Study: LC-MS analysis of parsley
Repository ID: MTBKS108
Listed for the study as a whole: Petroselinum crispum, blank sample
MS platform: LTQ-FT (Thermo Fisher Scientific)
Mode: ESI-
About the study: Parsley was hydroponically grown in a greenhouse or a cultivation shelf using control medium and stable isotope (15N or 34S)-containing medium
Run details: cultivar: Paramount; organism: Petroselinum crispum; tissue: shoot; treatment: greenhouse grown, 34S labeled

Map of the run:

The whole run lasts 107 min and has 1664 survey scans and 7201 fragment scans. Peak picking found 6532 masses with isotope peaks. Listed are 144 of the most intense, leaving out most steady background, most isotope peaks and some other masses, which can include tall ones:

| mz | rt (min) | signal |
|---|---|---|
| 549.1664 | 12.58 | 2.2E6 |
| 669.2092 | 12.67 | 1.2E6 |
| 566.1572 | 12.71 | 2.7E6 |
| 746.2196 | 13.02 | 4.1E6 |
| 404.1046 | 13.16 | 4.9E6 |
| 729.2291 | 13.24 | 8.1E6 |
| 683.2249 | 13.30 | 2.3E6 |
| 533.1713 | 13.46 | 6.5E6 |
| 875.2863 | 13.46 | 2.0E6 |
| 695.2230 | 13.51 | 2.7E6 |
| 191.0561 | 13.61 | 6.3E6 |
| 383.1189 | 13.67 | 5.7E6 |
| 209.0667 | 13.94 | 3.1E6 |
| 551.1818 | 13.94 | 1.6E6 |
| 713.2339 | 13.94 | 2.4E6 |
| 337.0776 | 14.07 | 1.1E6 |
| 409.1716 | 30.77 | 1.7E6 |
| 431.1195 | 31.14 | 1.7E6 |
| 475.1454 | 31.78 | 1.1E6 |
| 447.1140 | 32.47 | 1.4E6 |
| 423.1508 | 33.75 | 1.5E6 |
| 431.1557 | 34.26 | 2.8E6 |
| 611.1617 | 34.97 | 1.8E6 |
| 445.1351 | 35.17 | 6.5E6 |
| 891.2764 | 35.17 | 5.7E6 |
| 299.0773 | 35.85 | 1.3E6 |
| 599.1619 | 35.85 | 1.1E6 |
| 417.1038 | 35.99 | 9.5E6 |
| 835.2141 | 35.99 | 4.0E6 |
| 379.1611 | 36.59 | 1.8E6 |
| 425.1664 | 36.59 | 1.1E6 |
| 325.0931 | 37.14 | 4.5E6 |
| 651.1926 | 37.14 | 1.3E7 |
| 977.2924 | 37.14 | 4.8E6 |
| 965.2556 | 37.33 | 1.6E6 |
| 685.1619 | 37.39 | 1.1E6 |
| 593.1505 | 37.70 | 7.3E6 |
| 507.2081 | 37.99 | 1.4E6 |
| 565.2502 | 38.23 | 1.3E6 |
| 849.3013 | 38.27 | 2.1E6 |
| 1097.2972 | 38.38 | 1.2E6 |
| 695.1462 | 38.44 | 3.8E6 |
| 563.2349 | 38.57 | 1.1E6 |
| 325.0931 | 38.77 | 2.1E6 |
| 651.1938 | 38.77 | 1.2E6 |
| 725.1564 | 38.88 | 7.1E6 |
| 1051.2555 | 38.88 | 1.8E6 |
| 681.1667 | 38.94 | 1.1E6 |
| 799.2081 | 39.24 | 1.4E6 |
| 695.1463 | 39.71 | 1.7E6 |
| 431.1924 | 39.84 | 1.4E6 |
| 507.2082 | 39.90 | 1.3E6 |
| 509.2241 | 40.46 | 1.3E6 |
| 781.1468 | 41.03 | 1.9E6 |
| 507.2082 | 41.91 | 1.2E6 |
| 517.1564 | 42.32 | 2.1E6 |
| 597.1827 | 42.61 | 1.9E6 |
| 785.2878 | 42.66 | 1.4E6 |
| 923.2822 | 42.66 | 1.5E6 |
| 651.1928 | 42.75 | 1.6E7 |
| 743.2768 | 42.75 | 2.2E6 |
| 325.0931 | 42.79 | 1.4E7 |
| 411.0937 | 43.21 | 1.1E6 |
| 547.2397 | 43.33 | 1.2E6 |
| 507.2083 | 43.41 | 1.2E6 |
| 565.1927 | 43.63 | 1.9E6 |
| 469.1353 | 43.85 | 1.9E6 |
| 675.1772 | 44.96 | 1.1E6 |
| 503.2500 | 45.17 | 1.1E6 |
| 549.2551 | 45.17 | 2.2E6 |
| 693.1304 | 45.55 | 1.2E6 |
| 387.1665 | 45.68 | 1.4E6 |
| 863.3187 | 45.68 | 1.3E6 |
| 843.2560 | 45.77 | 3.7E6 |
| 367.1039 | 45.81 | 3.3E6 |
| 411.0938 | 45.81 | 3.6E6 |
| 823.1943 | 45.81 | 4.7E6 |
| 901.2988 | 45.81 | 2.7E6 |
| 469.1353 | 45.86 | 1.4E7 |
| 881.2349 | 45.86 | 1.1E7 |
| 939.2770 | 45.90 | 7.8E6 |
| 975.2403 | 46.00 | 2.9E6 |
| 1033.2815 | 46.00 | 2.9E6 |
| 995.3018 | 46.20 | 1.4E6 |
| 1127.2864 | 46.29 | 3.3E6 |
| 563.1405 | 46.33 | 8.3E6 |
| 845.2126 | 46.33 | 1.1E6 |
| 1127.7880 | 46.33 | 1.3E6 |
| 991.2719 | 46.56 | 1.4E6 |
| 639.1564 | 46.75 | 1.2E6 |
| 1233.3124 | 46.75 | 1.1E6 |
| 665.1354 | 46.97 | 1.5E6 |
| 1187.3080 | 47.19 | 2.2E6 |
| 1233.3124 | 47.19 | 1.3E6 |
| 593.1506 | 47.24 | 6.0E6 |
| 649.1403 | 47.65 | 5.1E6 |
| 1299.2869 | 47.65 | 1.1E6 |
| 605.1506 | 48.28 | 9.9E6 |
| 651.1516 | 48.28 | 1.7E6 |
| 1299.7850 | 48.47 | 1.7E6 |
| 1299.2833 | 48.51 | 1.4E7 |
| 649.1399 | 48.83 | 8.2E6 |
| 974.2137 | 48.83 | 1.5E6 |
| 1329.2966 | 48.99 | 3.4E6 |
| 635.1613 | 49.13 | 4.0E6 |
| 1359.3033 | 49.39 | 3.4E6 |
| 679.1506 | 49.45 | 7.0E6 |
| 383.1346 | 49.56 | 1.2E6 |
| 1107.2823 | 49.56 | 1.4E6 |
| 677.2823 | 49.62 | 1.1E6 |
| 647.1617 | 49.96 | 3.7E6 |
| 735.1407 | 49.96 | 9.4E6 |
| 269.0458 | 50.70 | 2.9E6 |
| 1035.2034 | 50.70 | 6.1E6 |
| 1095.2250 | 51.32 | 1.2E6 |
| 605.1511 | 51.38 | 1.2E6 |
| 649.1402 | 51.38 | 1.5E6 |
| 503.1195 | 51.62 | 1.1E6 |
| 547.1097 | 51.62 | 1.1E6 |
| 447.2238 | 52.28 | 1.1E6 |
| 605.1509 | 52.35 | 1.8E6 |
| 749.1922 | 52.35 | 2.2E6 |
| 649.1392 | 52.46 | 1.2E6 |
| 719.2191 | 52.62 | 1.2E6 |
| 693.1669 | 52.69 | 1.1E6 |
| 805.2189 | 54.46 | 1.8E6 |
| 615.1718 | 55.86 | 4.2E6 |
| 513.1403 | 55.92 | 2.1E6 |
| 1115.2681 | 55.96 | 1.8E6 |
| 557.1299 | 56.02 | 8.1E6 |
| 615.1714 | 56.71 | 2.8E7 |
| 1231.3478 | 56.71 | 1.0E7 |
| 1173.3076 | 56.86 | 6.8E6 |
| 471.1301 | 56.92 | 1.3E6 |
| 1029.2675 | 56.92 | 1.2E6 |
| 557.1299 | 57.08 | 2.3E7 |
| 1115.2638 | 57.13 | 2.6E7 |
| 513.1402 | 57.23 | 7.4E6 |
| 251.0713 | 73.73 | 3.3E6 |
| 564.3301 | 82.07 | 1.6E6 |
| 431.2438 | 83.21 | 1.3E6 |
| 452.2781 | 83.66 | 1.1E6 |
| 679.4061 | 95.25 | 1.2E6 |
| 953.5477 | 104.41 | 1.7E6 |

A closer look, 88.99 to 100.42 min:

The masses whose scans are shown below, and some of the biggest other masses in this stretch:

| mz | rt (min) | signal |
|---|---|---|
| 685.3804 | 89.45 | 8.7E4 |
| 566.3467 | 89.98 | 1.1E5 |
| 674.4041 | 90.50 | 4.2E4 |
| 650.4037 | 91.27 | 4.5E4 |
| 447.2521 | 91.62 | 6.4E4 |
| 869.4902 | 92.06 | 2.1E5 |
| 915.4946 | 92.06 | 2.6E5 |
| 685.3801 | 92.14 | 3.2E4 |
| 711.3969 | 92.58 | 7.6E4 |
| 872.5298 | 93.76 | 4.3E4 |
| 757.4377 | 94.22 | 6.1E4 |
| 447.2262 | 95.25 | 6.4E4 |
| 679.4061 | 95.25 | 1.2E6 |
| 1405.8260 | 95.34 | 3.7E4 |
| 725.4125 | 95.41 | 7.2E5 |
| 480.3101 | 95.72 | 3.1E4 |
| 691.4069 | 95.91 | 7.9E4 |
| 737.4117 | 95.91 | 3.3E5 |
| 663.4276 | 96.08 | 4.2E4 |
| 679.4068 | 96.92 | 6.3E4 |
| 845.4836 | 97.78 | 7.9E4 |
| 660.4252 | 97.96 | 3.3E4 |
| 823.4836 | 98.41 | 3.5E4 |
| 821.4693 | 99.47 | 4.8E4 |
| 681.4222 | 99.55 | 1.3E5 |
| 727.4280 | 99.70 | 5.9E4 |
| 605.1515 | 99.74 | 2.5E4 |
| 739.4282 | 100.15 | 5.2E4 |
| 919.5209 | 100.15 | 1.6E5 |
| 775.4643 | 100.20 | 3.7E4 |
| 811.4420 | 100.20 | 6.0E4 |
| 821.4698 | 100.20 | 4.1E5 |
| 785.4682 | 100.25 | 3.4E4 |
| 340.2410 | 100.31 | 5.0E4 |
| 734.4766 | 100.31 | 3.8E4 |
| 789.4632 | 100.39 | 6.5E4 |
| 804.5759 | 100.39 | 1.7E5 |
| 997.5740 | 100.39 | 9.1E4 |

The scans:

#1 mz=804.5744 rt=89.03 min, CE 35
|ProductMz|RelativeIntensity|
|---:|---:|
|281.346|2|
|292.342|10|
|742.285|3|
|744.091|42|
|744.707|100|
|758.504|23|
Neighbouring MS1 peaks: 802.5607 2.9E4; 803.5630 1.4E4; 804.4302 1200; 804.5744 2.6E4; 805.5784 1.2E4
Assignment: Ion formula probably C43H83NO10P-. Some main peaks are unassigned, so the spectrum may be mixed.

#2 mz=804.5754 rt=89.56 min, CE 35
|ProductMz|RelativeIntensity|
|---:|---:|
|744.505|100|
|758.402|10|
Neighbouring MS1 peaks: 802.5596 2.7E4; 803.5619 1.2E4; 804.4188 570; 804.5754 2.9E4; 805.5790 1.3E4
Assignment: Ion formula probably C43H83NO10P-. Some main peaks are unassigned, so the spectrum may be mixed.

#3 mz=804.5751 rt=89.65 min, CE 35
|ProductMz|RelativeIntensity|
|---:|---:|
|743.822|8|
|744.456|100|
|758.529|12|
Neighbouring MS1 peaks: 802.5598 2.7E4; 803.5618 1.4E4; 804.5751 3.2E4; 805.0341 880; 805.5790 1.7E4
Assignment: Ion formula probably C43H83NO10P-. This scan alone may not settle the call. Some main peaks are unassigned, so the spectrum may be mixed.

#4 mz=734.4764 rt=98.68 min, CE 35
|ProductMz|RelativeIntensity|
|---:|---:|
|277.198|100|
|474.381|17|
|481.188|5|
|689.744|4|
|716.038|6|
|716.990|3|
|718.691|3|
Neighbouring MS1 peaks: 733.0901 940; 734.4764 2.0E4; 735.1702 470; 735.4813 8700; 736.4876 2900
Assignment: Ion formula probably C41H69NO8P-. This scan alone may not settle the call.

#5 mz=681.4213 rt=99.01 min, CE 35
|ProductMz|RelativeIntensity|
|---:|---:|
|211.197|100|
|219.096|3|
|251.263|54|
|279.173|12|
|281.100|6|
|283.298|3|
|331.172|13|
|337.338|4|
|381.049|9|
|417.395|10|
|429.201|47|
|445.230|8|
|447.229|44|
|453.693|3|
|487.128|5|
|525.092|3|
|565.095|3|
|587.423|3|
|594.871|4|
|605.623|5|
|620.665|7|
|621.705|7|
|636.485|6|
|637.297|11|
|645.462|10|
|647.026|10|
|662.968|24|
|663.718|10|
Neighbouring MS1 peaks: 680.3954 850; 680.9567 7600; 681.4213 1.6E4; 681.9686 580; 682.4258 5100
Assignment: Ion formula probably C37H61O11-. This scan alone may not settle the call. Some main peaks are unassigned, so the spectrum may be mixed.

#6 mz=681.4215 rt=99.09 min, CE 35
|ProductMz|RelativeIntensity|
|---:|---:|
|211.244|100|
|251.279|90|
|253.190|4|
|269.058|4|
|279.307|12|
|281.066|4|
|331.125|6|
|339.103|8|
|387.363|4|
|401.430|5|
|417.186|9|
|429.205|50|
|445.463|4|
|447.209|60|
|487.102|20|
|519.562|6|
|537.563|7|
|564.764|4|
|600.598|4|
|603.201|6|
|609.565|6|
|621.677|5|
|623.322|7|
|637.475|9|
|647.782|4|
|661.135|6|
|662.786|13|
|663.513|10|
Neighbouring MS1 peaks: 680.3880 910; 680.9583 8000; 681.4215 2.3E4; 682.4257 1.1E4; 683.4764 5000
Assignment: Ion formula probably C37H61O11-. This scan alone may not settle the call. Some main peaks are unassigned, so the spectrum may be mixed.

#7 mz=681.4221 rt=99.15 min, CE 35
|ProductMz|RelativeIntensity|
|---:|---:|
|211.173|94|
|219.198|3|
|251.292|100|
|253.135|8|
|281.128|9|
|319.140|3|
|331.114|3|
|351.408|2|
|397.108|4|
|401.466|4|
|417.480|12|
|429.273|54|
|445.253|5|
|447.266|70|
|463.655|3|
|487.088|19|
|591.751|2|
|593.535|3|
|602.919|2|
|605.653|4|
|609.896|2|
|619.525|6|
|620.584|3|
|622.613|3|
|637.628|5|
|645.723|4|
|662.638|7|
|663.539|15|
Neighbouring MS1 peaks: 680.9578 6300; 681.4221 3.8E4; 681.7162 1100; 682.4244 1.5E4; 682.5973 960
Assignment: Ion formula probably C37H61O11-. This scan alone may not settle the call. Some main peaks are unassigned, so the spectrum may be mixed.

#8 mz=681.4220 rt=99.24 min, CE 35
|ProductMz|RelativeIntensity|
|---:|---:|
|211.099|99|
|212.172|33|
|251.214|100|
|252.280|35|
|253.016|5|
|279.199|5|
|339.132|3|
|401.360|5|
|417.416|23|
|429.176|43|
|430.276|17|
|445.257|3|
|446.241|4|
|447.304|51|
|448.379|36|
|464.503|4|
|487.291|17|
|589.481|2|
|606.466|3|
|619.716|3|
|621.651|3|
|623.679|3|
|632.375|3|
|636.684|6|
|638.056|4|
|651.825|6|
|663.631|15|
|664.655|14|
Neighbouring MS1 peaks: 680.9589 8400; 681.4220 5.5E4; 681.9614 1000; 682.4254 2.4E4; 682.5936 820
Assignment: Ion formula probably C37H61O11-. This scan alone may not settle the call.

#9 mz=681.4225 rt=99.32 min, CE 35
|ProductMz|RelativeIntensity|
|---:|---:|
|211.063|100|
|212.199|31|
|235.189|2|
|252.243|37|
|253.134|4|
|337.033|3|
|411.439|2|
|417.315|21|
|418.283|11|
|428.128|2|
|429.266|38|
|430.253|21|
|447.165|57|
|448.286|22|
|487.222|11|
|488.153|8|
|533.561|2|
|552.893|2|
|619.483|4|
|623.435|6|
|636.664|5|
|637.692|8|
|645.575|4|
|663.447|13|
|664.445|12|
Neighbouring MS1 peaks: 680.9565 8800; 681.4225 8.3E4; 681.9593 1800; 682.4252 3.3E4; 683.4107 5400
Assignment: Ion formula probably C37H61O11-. This scan alone may not settle the call. Some main peaks are unassigned, so the spectrum may be mixed.

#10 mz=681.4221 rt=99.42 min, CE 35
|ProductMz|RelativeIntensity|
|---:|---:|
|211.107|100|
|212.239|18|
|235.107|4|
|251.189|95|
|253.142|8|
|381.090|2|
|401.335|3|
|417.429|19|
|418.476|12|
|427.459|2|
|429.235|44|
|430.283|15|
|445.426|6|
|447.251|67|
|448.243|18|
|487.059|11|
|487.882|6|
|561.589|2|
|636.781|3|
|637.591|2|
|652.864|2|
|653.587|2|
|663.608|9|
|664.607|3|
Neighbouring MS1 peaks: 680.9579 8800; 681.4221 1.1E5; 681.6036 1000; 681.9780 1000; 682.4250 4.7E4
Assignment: Ion formula probably C37H61O11-. This scan alone may not settle the call. Some main peaks are unassigned, so the spectrum may be mixed.

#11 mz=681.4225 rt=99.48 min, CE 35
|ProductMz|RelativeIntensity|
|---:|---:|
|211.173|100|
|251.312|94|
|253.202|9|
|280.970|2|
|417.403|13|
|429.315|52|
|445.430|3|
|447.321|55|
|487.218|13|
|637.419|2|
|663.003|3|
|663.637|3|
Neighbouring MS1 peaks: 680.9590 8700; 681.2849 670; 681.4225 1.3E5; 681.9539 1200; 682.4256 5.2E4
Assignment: Ion formula probably C37H61O11-. This scan alone may not settle the call. Some main peaks are unassigned, so the spectrum may be mixed.

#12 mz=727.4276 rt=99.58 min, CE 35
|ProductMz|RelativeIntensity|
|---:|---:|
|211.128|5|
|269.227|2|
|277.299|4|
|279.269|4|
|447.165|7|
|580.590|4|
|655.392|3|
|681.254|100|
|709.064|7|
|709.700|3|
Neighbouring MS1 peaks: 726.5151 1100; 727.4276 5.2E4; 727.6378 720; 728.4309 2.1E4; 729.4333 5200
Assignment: Ion formula probably C38H63O13-. This ion alone may not settle the call. Some main peaks are unassigned, so the spectrum may be mixed.

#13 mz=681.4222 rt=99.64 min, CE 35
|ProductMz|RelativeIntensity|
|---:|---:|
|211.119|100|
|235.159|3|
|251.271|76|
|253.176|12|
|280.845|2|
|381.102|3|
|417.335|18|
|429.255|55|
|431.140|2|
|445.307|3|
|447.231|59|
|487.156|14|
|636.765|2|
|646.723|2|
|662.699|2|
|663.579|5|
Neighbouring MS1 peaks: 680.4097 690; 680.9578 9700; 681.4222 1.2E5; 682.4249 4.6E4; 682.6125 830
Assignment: Ion formula probably C37H61O11-. This scan alone may not settle the call. Some main peaks are unassigned, so the spectrum may be mixed.

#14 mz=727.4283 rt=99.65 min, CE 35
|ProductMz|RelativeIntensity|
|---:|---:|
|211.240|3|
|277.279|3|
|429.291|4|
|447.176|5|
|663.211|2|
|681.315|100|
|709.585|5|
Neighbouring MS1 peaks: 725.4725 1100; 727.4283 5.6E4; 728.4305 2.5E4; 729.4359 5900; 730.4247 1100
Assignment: Ion formula probably C38H63O13-. This ion alone may not settle the call. Some main peaks are unassigned, so the spectrum may be mixed.

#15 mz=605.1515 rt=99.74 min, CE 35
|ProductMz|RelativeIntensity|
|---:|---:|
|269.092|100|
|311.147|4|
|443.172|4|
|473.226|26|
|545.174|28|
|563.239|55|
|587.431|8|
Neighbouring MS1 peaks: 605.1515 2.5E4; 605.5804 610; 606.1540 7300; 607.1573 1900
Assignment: Ion formula probably C28H29O15-. This scan alone may not settle the call. Some main peaks are unassigned, so the spectrum may be mixed.

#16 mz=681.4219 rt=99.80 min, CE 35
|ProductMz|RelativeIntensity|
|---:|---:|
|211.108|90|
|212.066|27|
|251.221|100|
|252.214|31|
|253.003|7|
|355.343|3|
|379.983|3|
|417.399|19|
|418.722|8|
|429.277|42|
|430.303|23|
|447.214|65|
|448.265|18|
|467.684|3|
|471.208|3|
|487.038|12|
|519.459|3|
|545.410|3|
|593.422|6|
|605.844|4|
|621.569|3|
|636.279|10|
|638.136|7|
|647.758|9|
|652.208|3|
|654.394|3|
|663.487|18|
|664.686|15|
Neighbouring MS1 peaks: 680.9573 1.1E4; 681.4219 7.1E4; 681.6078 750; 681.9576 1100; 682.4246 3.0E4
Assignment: Ion formula probably C37H61O11-. This scan alone may not settle the call. Some main peaks are unassigned, so the spectrum may be mixed.

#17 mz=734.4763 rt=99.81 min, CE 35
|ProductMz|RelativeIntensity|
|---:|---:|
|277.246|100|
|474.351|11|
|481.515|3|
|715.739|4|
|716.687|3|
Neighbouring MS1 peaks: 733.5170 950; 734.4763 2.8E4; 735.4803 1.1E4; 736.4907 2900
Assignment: Ion formula probably C41H69NO8P-. This scan alone may not settle the call. Some main peaks are unassigned, so the spectrum may be mixed.

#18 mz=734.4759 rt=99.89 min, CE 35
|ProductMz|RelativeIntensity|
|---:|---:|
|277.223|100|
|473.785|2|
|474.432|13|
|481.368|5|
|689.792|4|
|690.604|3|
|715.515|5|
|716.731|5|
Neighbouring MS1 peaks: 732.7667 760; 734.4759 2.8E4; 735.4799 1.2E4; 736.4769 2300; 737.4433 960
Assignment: Ion formula probably C41H69NO8P-. Some main peaks are unassigned, so the spectrum may be mixed.

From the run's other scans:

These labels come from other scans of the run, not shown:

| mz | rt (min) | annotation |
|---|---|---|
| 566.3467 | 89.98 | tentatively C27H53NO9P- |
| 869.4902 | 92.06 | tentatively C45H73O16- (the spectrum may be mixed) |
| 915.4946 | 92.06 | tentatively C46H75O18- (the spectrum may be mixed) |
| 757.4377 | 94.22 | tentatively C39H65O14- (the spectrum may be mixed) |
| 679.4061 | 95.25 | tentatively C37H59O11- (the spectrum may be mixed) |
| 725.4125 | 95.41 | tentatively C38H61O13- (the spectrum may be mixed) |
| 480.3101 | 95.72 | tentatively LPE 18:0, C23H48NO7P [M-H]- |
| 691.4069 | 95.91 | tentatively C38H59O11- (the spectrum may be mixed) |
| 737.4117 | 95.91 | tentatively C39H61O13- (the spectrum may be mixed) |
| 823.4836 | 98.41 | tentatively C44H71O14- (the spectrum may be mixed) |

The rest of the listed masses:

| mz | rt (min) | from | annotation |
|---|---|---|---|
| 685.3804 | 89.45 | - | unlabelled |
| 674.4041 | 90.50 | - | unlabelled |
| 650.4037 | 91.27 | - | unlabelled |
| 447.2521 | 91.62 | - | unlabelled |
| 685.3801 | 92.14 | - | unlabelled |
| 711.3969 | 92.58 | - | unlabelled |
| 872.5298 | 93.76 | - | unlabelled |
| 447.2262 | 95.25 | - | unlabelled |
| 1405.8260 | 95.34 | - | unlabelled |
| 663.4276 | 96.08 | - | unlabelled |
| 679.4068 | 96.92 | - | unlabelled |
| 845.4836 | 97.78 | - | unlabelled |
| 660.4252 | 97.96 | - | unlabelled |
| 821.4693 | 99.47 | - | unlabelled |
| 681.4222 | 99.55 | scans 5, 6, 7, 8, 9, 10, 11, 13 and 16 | tentatively C37H61O11- (the spectrum may be mixed) |
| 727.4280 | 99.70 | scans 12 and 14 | tentatively C38H63O13- (the spectrum may be mixed) |
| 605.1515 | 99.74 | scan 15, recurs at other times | tentatively C28H29O15- (the spectrum may be mixed) (perhaps background, or a peak's tail) |
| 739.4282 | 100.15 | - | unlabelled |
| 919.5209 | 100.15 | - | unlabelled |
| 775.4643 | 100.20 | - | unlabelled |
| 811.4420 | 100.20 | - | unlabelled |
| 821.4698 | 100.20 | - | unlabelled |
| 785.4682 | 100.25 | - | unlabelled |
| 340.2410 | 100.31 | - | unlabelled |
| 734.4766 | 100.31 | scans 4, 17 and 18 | tentatively C41H69NO8P- |
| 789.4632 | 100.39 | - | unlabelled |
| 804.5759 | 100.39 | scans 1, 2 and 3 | tentatively C43H83NO10P- (the spectrum may be mixed) |
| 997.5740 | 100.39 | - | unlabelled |